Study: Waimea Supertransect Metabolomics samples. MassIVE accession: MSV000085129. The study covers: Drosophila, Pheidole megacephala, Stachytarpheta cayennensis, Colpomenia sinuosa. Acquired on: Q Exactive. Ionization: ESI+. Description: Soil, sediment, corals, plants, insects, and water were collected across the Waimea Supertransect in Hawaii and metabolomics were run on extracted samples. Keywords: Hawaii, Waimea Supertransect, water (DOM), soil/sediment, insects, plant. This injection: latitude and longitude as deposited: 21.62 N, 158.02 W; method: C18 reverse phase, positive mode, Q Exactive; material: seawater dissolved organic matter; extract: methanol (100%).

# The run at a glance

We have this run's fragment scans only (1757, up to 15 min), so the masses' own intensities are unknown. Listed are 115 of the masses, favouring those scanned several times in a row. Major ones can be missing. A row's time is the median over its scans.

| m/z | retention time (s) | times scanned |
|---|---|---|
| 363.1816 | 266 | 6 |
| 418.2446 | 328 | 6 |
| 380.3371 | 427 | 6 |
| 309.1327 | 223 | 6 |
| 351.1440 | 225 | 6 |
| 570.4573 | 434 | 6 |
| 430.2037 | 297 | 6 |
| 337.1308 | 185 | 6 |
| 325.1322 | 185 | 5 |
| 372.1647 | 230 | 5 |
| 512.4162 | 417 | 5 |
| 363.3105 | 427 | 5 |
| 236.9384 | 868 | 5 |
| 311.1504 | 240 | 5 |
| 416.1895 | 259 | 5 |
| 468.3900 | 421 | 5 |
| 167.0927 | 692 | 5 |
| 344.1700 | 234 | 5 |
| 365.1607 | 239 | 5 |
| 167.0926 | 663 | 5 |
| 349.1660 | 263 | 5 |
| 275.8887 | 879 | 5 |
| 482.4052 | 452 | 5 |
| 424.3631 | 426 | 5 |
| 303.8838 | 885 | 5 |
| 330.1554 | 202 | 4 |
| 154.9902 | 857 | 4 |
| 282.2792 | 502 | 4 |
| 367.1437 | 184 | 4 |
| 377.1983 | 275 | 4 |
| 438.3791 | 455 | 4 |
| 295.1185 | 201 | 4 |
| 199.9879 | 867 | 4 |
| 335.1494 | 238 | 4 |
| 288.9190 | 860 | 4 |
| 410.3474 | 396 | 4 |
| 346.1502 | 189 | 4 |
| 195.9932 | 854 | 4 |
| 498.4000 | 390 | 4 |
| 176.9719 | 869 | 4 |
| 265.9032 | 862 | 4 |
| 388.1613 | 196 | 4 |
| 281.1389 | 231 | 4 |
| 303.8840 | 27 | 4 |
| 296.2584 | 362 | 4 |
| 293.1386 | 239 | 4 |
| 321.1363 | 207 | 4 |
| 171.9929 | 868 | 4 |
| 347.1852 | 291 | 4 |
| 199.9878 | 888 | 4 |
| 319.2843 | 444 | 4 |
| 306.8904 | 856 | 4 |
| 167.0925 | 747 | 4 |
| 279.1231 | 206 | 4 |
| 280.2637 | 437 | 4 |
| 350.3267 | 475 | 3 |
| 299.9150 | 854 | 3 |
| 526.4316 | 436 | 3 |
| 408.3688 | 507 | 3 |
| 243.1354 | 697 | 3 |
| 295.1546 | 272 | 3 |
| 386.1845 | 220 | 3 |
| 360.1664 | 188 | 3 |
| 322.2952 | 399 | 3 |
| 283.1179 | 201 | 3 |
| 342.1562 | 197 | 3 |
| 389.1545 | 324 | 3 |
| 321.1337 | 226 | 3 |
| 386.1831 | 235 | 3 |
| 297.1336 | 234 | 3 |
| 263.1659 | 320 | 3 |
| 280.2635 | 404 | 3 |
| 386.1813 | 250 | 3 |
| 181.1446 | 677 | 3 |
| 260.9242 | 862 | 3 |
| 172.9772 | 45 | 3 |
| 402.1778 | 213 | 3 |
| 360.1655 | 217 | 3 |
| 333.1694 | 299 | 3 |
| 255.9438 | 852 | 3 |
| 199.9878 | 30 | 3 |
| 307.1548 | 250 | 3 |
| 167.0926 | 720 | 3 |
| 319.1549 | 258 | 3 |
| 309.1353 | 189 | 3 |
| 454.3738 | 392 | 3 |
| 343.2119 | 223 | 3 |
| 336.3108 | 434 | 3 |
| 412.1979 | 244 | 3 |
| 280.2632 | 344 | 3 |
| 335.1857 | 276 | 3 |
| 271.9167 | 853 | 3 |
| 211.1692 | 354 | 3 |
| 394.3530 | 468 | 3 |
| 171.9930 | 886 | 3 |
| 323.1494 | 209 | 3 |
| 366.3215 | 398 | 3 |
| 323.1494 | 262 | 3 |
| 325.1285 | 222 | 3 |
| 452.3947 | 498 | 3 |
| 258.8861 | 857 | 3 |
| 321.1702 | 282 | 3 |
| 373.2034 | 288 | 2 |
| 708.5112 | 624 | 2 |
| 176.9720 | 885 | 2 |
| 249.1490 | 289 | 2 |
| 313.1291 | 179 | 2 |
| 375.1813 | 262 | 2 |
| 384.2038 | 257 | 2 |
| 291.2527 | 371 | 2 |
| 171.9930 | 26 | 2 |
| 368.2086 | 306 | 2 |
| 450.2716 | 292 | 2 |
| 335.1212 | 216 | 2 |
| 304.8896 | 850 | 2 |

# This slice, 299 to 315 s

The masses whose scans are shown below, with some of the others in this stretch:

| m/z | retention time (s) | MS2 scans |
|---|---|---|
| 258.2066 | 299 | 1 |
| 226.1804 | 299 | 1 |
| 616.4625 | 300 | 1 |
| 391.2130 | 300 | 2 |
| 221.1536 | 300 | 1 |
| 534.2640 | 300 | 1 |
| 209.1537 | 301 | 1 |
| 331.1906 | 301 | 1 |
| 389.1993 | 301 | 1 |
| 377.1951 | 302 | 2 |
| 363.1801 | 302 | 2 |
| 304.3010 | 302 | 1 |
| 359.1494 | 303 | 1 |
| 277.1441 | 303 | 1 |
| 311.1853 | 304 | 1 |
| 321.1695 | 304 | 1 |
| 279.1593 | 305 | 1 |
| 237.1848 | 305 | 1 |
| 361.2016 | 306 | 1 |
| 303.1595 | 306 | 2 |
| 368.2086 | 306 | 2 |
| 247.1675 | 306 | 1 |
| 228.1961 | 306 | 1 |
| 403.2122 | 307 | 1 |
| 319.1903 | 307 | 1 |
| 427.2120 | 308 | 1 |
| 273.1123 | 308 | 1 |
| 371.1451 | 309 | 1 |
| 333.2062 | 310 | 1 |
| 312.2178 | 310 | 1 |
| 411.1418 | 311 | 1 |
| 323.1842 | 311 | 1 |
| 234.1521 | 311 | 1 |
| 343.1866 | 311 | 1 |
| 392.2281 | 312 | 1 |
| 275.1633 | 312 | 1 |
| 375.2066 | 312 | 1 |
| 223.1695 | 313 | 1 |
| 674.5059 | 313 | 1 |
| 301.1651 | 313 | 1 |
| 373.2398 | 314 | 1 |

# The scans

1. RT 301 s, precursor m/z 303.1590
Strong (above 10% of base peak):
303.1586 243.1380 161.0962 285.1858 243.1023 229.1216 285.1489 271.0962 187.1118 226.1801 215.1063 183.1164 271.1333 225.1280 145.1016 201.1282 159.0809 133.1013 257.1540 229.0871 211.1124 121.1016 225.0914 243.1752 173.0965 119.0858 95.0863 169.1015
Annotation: Ion formula C18H23O4+; adduct and structure open. Confidence 0.99.
Peak formulas, by exact mass:
m/z 303.1586 precursor
m/z 285.1489 C18H21O3+
m/z 271.1333 C17H19O3+
m/z 257.1540 C17H21O2+
m/z 243.1380 C16H19O2+
m/z 243.1023 C15H15O3+
m/z 229.0871 C14H13O3+
m/z 225.1280 C16H17O+
m/z 225.0914 C15H13O2+
m/z 211.1124 C15H15O+
m/z 201.1282 C14H17O+
m/z 187.1118 C13H15O+
m/z 173.0965 C12H13O+
m/z 169.1015 C13H13+
m/z 161.0962 C11H13O+
m/z 159.0809 C11H11O+
m/z 145.1016 C11H13+
m/z 133.1013 C10H13+
m/z 121.1016 C9H13+
m/z 119.0858 C9H11+
m/z 95.0863 C7H11+

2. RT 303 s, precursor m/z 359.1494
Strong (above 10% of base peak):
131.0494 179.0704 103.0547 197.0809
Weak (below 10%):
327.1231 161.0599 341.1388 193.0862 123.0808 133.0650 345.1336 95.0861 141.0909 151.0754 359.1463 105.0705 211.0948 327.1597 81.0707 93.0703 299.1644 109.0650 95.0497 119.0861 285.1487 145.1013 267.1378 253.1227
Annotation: C20H23O6+; most likely C20H22O6 as [M+H]+. No structure assigned. Confidence 0.86.
Peak formulas, by exact mass:
m/z 359.1463 precursor
m/z 345.1336 C19H21O6+
m/z 341.1388 C20H21O5+
m/z 327.1231 C19H19O5+
m/z 197.0809 C10H13O4+
m/z 193.0862 C11H13O3+
m/z 179.0704 C10H11O3+
m/z 161.0599 C10H9O2+
m/z 141.0909 C8H13O2+
m/z 133.0650 C9H9O+
m/z 131.0494 C9H7O+
m/z 123.0808 C8H11O+
m/z 103.0547 C8H7+
m/z 95.0861 C7H11+

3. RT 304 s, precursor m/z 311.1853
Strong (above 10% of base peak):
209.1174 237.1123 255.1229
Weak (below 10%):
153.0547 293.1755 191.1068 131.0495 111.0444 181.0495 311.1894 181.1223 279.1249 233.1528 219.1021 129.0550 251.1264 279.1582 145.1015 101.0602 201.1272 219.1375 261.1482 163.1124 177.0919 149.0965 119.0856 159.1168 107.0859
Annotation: Ion formula probably C17H27O5+. Confidence 0.83.
Peak formulas, by exact mass:
m/z 311.1894 precursor
m/z 293.1755 C17H25O4+
m/z 255.1229 C13H19O5+
m/z 237.1123 C13H17O4+
m/z 209.1174 C12H17O3+
m/z 191.1068 C12H15O2+
m/z 181.0495 C9H9O4+
m/z 153.0547 C8H9O3+
m/z 131.0495 C9H7O+
m/z 111.0444 C6H7O2+

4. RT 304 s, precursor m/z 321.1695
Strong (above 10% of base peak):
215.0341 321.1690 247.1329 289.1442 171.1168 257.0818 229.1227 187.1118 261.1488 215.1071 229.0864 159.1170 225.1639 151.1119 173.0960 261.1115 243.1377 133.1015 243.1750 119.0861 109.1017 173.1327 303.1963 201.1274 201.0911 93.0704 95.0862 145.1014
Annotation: C18H25O5+; most likely C18H24O5 as [M+H]+. No structure assigned. This scan alone may not settle the call. Confidence 0.82.
Peak formulas, by exact mass:
m/z 321.1690 precursor
m/z 289.1442 C17H21O4+
m/z 261.1488 C16H21O3+
m/z 247.1329 C15H19O3+
m/z 243.1750 C17H23O+
m/z 243.1377 C16H19O2+
m/z 229.1227 C15H17O2+
m/z 225.1639 C17H21+
m/z 215.1071 C14H15O2+
m/z 201.1274 C14H17O+
m/z 201.0911 C13H13O2+
m/z 187.1118 C13H15O+
m/z 173.1327 C13H17+
m/z 173.0960 C12H13O+
m/z 171.1168 C13H15+
m/z 159.1170 C12H15+
m/z 151.1119 C10H15O+
m/z 145.1014 C11H13+
m/z 133.1015 C10H13+
m/z 119.0861 C9H11+
m/z 109.1017 C8H13+
m/z 95.0862 C7H11+
m/z 93.0704 C7H9+

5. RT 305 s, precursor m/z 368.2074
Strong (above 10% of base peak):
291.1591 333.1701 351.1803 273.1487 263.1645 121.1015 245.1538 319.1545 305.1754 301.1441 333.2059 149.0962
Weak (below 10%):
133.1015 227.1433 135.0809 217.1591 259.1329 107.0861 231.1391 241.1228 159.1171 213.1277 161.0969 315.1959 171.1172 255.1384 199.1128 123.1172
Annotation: C19H30NO6+; most likely C19H26O6 as [M+NH4]+. No structure assigned. Confidence 0.99.
Peak formulas, by exact mass:
m/z 351.1803 C19H27O6+
m/z 333.1701 C19H25O5+
m/z 319.1545 C18H23O5+
m/z 305.1754 C18H25O4+
m/z 301.1441 C18H21O4+
m/z 291.1591 C17H23O4+
m/z 273.1487 C17H21O3+
m/z 263.1645 C16H23O3+
m/z 259.1329 C16H19O3+
m/z 255.1384 C17H19O2+
m/z 245.1538 C16H21O2+
m/z 241.1228 C16H17O2+
m/z 231.1391 C15H19O2+
m/z 227.1433 C16H19O+
m/z 217.1591 C15H21O+
m/z 199.1128 C14H15O+
m/z 171.1172 C13H15+
m/z 161.0969 C11H13O+
m/z 159.1171 C12H15+
m/z 149.0962 C10H13O+
m/z 135.0809 C9H11O+
m/z 133.1015 C10H13+
m/z 123.1172 C9H15+
m/z 121.1015 C9H13+
m/z 107.0861 C8H11+

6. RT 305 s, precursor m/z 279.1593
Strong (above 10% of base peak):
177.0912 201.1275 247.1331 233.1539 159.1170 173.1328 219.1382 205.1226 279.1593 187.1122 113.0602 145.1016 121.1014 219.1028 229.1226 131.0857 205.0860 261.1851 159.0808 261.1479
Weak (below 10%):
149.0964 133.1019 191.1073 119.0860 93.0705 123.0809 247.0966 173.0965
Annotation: Ion formula C16H23O4+; adduct and structure open. Confidence 1.00.
Peak formulas, by exact mass:
m/z 279.1593 precursor
m/z 247.1331 C15H19O3+
m/z 233.1539 C15H21O2+
m/z 229.1226 C15H17O2+
m/z 219.1382 C14H19O2+
m/z 219.1028 C13H15O3+
m/z 205.1226 C13H17O2+
m/z 205.0860 C12H13O3+
m/z 201.1275 C14H17O+
m/z 191.1073 C12H15O2+
m/z 187.1122 C13H15O+
m/z 177.0912 C11H13O2+
m/z 173.1328 C13H17+
m/z 173.0965 C12H13O+
m/z 159.1170 C12H15+
m/z 159.0808 C11H11O+
m/z 149.0964 C10H13O+
m/z 145.1016 C11H13+
m/z 133.1019 C10H13+
m/z 131.0857 C10H11+
m/z 123.0809 C8H11O+
m/z 121.1014 C9H13+
m/z 119.0860 C9H11+
m/z 113.0602 C6H9O2+
m/z 93.0705 C7H9+

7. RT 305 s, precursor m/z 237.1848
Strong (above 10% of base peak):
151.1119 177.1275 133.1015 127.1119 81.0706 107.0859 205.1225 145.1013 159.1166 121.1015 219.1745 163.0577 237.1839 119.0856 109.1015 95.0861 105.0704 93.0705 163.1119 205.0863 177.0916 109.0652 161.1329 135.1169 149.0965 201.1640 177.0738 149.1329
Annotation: Ion formula C15H25O2+; adduct and structure open. Confidence 1.00.
Peak formulas, by exact mass:
m/z 237.1839 precursor
m/z 219.1745 C15H23O+
m/z 201.1640 C15H21+
m/z 177.1275 C12H17O+
m/z 163.1119 C11H15O+
m/z 161.1329 C12H17+
m/z 159.1166 C12H15+
m/z 151.1119 C10H15O+
m/z 149.1329 C11H17+
m/z 149.0965 C10H13O+
m/z 135.1169 C10H15+
m/z 133.1015 C10H13+
m/z 127.1119 C8H15O+
m/z 121.1015 C9H13+
m/z 119.0856 C9H11+
m/z 109.1015 C8H13+
m/z 109.0652 C7H9O+
m/z 107.0859 C8H11+
m/z 105.0704 C8H9+
m/z 95.0861 C7H11+
m/z 93.0705 C7H9+
m/z 81.0706 C6H9+

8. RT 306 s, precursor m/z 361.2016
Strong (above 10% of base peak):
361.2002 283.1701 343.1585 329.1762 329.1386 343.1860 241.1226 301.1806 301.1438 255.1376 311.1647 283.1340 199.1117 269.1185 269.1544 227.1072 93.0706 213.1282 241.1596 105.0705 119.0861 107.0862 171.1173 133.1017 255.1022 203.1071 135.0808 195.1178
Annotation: Ion formula C21H29O5+; adduct and structure open. Confidence 1.00.
Peak formulas, by exact mass:
m/z 361.2002 precursor
m/z 329.1762 C20H25O4+
m/z 311.1647 C20H23O3+
m/z 301.1806 C19H25O3+
m/z 301.1438 C18H21O4+
m/z 283.1701 C19H23O2+
m/z 283.1340 C18H19O3+
m/z 269.1544 C18H21O2+
m/z 255.1376 C17H19O2+
m/z 241.1596 C17H21O+
m/z 241.1226 C16H17O2+
m/z 227.1072 C15H15O2+
m/z 213.1282 C15H17O+
m/z 203.1071 C13H15O2+
m/z 199.1117 C14H15O+
m/z 195.1178 C15H15+
m/z 171.1173 C13H15+
m/z 135.0808 C9H11O+
m/z 133.1017 C10H13+
m/z 119.0861 C9H11+
m/z 107.0862 C8H11+
m/z 105.0705 C8H9+
m/z 93.0706 C7H9+

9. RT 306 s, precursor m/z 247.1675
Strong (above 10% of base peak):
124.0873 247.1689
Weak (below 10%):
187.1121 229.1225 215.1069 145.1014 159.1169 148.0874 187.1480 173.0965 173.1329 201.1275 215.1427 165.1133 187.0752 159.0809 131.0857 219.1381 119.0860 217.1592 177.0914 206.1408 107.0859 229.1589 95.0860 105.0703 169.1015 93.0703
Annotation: Ion formula C16H23O2+; adduct and structure open.

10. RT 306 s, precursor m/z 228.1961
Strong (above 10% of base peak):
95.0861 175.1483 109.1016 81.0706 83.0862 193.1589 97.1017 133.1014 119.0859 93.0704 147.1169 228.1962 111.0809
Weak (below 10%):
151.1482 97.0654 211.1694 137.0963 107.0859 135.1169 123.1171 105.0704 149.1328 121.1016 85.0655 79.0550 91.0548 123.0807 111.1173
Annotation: Ion formula C13H26NO2+; adduct and structure open. Confidence 1.00. Likely class: Fatty Acyls.
Peak formulas, by exact mass:
m/z 228.1962 precursor
m/z 211.1694 C13H23O2+
m/z 193.1589 C13H21O+
m/z 175.1483 C13H19+
m/z 151.1482 C11H19+
m/z 149.1328 C11H17+
m/z 147.1169 C11H15+
m/z 135.1169 C10H15+
m/z 133.1014 C10H13+
m/z 123.1171 C9H15+
m/z 123.0807 C8H11O+
m/z 121.1016 C9H13+
m/z 119.0859 C9H11+
m/z 111.0809 C7H11O+
m/z 109.1016 C8H13+
m/z 107.0859 C8H11+
m/z 105.0704 C8H9+
m/z 97.1017 C7H13+
m/z 97.0654 C6H9O+
m/z 95.0861 C7H11+
m/z 93.0704 C7H9+
m/z 91.0548 C7H7+
m/z 85.0655 C5H9O+
m/z 83.0862 C6H11+
m/z 81.0706 C6H9+
m/z 79.0550 C6H7+

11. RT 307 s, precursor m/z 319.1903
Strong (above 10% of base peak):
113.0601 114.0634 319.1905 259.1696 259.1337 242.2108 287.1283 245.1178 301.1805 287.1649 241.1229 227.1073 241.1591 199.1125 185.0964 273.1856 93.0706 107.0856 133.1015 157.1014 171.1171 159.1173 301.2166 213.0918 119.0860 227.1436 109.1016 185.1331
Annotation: Ion formula probably C19H27O4+. Confidence 0.77.
Peak formulas, by exact mass:
m/z 319.1905 precursor
m/z 301.1805 C19H25O3+
m/z 287.1649 C18H23O3+
m/z 273.1856 C18H25O2+
m/z 259.1696 C17H23O2+
m/z 259.1337 C16H19O3+
m/z 245.1178 C15H17O3+
m/z 241.1591 C17H21O+
m/z 241.1229 C16H17O2+
m/z 227.1436 C16H19O+
m/z 199.1125 C14H15O+
m/z 185.1331 C14H17+
m/z 185.0964 C13H13O+
m/z 171.1171 C13H15+
m/z 159.1173 C12H15+
m/z 157.1014 C12H13+
m/z 133.1015 C10H13+
m/z 119.0860 C9H11+
m/z 113.0601 C6H9O2+
m/z 109.1016 C8H13+
m/z 107.0856 C8H11+
m/z 93.0706 C7H9+

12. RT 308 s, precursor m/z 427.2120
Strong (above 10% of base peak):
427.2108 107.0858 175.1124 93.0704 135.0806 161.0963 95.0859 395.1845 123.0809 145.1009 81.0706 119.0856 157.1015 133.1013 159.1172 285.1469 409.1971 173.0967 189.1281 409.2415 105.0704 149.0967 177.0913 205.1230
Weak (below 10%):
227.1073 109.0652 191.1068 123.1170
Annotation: Ion formula probably C25H31O6+. Confidence 0.84.
Peak formulas, by exact mass:
m/z 427.2108 precursor
m/z 227.1073 C15H15O2+
m/z 205.1230 C13H17O2+
m/z 191.1068 C12H15O2+
m/z 189.1281 C13H17O+
m/z 177.0913 C11H13O2+
m/z 175.1124 C12H15O+
m/z 173.0967 C12H13O+
m/z 161.0963 C11H13O+
m/z 159.1172 C12H15+
m/z 157.1015 C12H13+
m/z 149.0967 C10H13O+
m/z 145.1009 C11H13+
m/z 135.0806 C9H11O+
m/z 133.1013 C10H13+
m/z 123.1170 C9H15+
m/z 123.0809 C8H11O+
m/z 119.0856 C9H11+
m/z 109.0652 C7H9O+
m/z 107.0858 C8H11+
m/z 105.0704 C8H9+
m/z 95.0859 C7H11+
m/z 93.0704 C7H9+
m/z 81.0706 C6H9+

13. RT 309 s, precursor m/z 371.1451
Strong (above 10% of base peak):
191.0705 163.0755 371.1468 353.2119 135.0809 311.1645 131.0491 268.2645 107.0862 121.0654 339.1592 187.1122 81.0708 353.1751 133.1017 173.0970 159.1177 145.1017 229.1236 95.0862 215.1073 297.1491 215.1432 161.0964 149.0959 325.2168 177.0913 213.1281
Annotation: Ion formula probably C19H24NaO6+. This ion alone may not settle the call. Confidence 0.85.
Peak formulas, by exact mass:
m/z 371.1468 precursor
m/z 297.1491 C19H21O3+
m/z 229.1236 C15H17O2+
m/z 215.1432 C15H19O+
m/z 215.1073 C14H15O2+
m/z 213.1281 C15H17O+
m/z 191.0705 C11H11O3+
m/z 187.1122 C13H15O+
m/z 177.0913 C11H13O2+
m/z 173.0970 C12H13O+
m/z 163.0755 C10H11O2+
m/z 161.0964 C11H13O+
m/z 159.1177 C12H15+
m/z 149.0959 C10H13O+
m/z 145.1017 C11H13+
m/z 135.0809 C9H11O+
m/z 133.1017 C10H13+
m/z 131.0491 C9H7O+
m/z 121.0654 C8H9O+
m/z 107.0862 C8H11+
m/z 95.0862 C7H11+
m/z 81.0708 C6H9+

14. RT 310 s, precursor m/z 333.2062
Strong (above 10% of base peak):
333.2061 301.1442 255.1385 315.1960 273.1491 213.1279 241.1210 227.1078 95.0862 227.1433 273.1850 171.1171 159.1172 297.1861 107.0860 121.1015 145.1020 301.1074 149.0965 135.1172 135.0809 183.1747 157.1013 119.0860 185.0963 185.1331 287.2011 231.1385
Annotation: Ion formula C20H29O4+; adduct and structure open. Confidence 1.00.
Peak formulas, by exact mass:
m/z 333.2061 precursor
m/z 315.1960 C20H27O3+
m/z 297.1861 C20H25O2+
m/z 287.2011 C19H27O2+
m/z 273.1850 C18H25O2+
m/z 273.1491 C17H21O3+
m/z 255.1385 C17H19O2+
m/z 231.1385 C15H19O2+
m/z 227.1433 C16H19O+
m/z 213.1279 C15H17O+
m/z 185.1331 C14H17+
m/z 185.0963 C13H13O+
m/z 183.1747 C12H23O+
m/z 171.1171 C13H15+
m/z 159.1172 C12H15+
m/z 157.1013 C12H13+
m/z 149.0965 C10H13O+
m/z 145.1020 C11H13+
m/z 135.1172 C10H15+
m/z 135.0809 C9H11O+
m/z 121.1015 C9H13+
m/z 119.0860 C9H11+
m/z 107.0860 C8H11+
m/z 95.0862 C7H11+

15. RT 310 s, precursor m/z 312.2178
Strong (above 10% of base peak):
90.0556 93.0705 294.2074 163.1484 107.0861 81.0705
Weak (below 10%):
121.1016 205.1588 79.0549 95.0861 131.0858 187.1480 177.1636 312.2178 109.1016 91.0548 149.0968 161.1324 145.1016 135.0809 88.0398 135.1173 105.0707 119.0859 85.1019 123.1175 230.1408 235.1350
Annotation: C17H30NO4+; most likely C17H29NO4 as [M+H]+. No structure assigned. Confidence 0.85.
Peak formulas, by exact mass:
m/z 312.2178 precursor
m/z 294.2074 C17H28NO3+
m/z 205.1588 C14H21O+
m/z 187.1480 C14H19+
m/z 163.1484 C12H19+
m/z 131.0858 C10H11+
m/z 121.1016 C9H13+
m/z 107.0861 C8H11+
m/z 95.0861 C7H11+
m/z 93.0705 C7H9+
m/z 90.0556 C3H8NO2+
m/z 81.0705 C6H9+
m/z 79.0549 C6H7+

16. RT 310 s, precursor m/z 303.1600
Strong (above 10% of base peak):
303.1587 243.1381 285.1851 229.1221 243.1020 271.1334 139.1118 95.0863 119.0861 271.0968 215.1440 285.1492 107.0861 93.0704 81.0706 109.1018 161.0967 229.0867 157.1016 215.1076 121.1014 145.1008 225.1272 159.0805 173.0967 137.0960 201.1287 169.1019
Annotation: Appears at about the same time as scan 4, and the two masses fit one molecule, C18H24O5, as [M+H]+ there and [M+H-H2O]+ here. The ion is then C18H23O4+.
Peak formulas, by exact mass:
m/z 303.1587 precursor
m/z 285.1492 C18H21O3+
m/z 271.1334 C17H19O3+
m/z 243.1381 C16H19O2+
m/z 243.1020 C15H15O3+
m/z 229.1221 C15H17O2+
m/z 229.0867 C14H13O3+
m/z 225.1272 C16H17O+
m/z 215.1440 C15H19O+
m/z 215.1076 C14H15O2+
m/z 201.1287 C14H17O+
m/z 173.0967 C12H13O+
m/z 169.1019 C13H13+
m/z 161.0967 C11H13O+
m/z 159.0805 C11H11O+
m/z 157.1016 C12H13+
m/z 145.1008 C11H13+
m/z 139.1118 C9H15O+
m/z 137.0960 C9H13O+
m/z 121.1014 C9H13+
m/z 119.0861 C9H11+
m/z 109.1018 C8H13+
m/z 107.0861 C8H11+
m/z 95.0863 C7H11+
m/z 93.0704 C7H9+
m/z 81.0706 C6H9+

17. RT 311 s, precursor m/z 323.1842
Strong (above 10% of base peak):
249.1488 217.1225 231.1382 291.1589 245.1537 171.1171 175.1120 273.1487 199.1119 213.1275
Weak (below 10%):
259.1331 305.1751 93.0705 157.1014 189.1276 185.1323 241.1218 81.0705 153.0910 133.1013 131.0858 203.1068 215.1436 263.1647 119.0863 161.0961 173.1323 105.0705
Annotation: Ion formula C18H27O5+; adduct and structure open. Confidence 1.00.
Peak formulas, by exact mass:
m/z 305.1751 C18H25O4+
m/z 291.1589 C17H23O4+
m/z 273.1487 C17H21O3+
m/z 259.1331 C16H19O3+
m/z 249.1488 C15H21O3+
m/z 245.1537 C16H21O2+
m/z 231.1382 C15H19O2+
m/z 217.1225 C14H17O2+
m/z 213.1275 C15H17O+
m/z 189.1276 C13H17O+
m/z 185.1323 C14H17+
m/z 175.1120 C12H15O+
m/z 171.1171 C13H15+
m/z 157.1014 C12H13+
m/z 153.0910 C9H13O2+
m/z 133.1013 C10H13+
m/z 131.0858 C10H11+
m/z 93.0705 C7H9+
m/z 81.0705 C6H9+

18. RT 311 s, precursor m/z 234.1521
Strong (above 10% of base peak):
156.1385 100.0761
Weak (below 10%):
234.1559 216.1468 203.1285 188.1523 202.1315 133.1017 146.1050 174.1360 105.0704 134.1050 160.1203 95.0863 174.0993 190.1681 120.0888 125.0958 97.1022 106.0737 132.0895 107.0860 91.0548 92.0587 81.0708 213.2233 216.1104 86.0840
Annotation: Ranked ion formulas (unconfirmed): C11H24NO2S+, score 0.55. If right, neutral C11H23NO2S, [M+H]+. Assuming C11H24NO2S+: assigned ions: 156.1385 C9H18NO+, 100.0761 C5H10NO+.

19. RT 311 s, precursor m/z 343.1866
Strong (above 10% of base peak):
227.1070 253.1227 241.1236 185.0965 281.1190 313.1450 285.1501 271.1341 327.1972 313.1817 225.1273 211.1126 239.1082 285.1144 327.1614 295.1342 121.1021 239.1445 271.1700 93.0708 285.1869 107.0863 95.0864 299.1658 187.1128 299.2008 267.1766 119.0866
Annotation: Small ions: 121.1021 C9H13+, 119.0866 C9H11+, 107.0863 C8H11+, 95.0864 C7H11+, 93.0708 C7H9+.

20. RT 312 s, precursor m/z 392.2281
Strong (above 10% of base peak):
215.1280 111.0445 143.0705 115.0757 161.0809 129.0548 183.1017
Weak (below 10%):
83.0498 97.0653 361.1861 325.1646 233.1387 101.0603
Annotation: C18H34NO8+; most likely C18H30O8 as [M+NH4]+. No structure assigned. Confidence 1.00.
Possible structures for C18H30O8 [M+NH4]+ (probability):
COC(=O)CCCCC(=O)OCCCCOC(=O)CCCCC(=O)OC, p=0.31
other, p=0.69
Peak formulas, by exact mass:
m/z 361.1861 C17H29O8+
m/z 215.1280 C11H19O4+
m/z 183.1017 C10H15O3+
m/z 161.0809 C7H13O4+
m/z 143.0705 C7H11O3+
m/z 129.0548 C6H9O3+
m/z 115.0757 C6H11O2+
m/z 111.0445 C6H7O2+
m/z 97.0653 C6H9O+
m/z 83.0498 C5H7O+

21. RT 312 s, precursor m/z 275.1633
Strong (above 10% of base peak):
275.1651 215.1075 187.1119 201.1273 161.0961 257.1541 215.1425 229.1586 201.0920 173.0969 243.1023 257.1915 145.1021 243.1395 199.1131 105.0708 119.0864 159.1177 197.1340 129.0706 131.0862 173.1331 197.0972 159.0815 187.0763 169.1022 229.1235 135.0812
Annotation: Ion formula C17H23O3+; adduct and structure open. Confidence 1.00.
Peak formulas, by exact mass:
m/z 275.1651 precursor
m/z 257.1541 C17H21O2+
m/z 243.1395 C16H19O2+
m/z 229.1586 C16H21O+
m/z 229.1235 C15H17O2+
m/z 215.1075 C14H15O2+
m/z 201.1273 C14H17O+
m/z 201.0920 C13H13O2+
m/z 199.1131 C14H15O+
m/z 197.1340 C15H17+
m/z 197.0972 C14H13O+
m/z 187.1119 C13H15O+
m/z 187.0763 C12H11O2+
m/z 173.1331 C13H17+
m/z 173.0969 C12H13O+
m/z 169.1022 C13H13+
m/z 161.0961 C11H13O+
m/z 159.1177 C12H15+
m/z 159.0815 C11H11O+
m/z 145.1021 C11H13+
m/z 135.0812 C9H11O+
m/z 131.0862 C10H11+
m/z 129.0706 C10H9+
m/z 119.0864 C9H11+
m/z 105.0708 C8H9+

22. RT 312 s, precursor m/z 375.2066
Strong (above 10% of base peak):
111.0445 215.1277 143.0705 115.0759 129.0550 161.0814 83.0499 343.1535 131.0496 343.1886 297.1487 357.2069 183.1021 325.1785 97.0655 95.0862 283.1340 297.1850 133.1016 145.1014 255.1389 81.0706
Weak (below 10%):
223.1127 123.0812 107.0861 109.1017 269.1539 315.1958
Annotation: Small ions: 145.1014 C11H13+, 133.1016 C10H13+, 123.0812 C8H11O+, 115.0759 C6H11O2+, 111.0445 C6H7O2+, 109.1017 C8H13+, 107.0861 C8H11+, 97.0655 C6H9O+, 95.0862 C7H11+, 83.0499 C5H7O+, 81.0706 C6H9+.

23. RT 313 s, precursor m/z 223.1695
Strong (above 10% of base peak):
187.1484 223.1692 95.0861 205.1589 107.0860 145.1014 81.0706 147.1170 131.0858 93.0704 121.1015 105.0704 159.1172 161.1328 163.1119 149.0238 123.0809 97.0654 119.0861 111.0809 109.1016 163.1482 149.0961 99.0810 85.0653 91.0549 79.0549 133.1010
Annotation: C14H23O2+; most likely C14H22O2 as [M+H]+. No structure assigned. Confidence 0.75.
Peak formulas, by exact mass:
m/z 223.1692 precursor
m/z 205.1589 C14H21O+
m/z 187.1484 C14H19+
m/z 163.1482 C12H19+
m/z 163.1119 C11H15O+
m/z 161.1328 C12H17+
m/z 159.1172 C12H15+
m/z 149.0961 C10H13O+
m/z 147.1170 C11H15+
m/z 145.1014 C11H13+
m/z 133.1010 C10H13+
m/z 123.0809 C8H11O+
m/z 121.1015 C9H13+
m/z 119.0861 C9H11+
m/z 111.0809 C7H11O+
m/z 109.1016 C8H13+
m/z 107.0860 C8H11+
m/z 105.0704 C8H9+
m/z 99.0810 C6H11O+
m/z 97.0654 C6H9O+
m/z 95.0861 C7H11+
m/z 93.0704 C7H9+
m/z 91.0549 C7H7+
m/z 85.0653 C5H9O+
m/z 81.0706 C6H9+
m/z 79.0549 C6H7+

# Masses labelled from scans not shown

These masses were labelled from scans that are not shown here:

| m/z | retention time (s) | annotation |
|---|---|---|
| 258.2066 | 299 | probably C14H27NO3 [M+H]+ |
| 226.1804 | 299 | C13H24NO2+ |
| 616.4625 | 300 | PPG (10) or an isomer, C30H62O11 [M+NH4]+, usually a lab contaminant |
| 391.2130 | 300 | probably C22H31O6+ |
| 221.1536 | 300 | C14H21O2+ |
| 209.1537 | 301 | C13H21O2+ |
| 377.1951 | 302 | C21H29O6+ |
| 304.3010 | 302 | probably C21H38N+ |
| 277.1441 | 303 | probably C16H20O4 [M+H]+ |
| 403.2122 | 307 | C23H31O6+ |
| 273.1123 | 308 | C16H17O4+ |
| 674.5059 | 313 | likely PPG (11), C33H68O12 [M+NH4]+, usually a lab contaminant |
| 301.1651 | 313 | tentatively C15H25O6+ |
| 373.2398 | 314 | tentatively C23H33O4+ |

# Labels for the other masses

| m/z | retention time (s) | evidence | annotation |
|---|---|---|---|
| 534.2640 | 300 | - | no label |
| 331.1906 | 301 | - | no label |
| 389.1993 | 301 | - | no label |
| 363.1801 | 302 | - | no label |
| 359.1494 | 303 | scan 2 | probably C20H22O6 [M+H]+ |
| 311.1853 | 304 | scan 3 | tentatively C17H27O5+ |
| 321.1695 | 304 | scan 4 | probably C18H24O5 [M+H]+ |
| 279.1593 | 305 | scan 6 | C16H23O4+ |
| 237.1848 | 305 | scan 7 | C15H25O2+ |
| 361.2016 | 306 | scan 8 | C21H29O5+ |
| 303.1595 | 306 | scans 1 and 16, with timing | probably [M+H-H2O]+ of the molecule that gives 321.1695 (C18H24O5) |
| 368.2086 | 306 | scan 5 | probably C19H26O6 [M+NH4]+ |
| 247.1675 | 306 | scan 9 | probably C16H23O2+ |
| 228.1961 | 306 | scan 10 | C13H26NO2+ |
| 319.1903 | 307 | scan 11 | tentatively C19H27O4+ |
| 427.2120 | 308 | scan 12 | tentatively C25H31O6+ |
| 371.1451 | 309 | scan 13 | tentatively C19H24NaO6+ |
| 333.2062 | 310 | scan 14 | C20H29O4+ |
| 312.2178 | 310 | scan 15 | probably C17H29NO4 [M+H]+ |
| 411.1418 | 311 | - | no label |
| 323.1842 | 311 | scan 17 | C18H27O5+ |
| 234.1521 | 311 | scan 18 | no label |
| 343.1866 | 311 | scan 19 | no label |
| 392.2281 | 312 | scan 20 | probably C18H30O8 [M+NH4]+ |
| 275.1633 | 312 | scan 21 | C17H23O3+ |
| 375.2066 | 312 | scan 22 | no label |
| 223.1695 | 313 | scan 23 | probably C14H22O2 [M+H]+ |

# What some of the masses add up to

- At 304 s, 2 masses probably come from one molecule, C18H24O5: 321.1695 [M+H]+ and 303.1595 [M+H-H2O]+.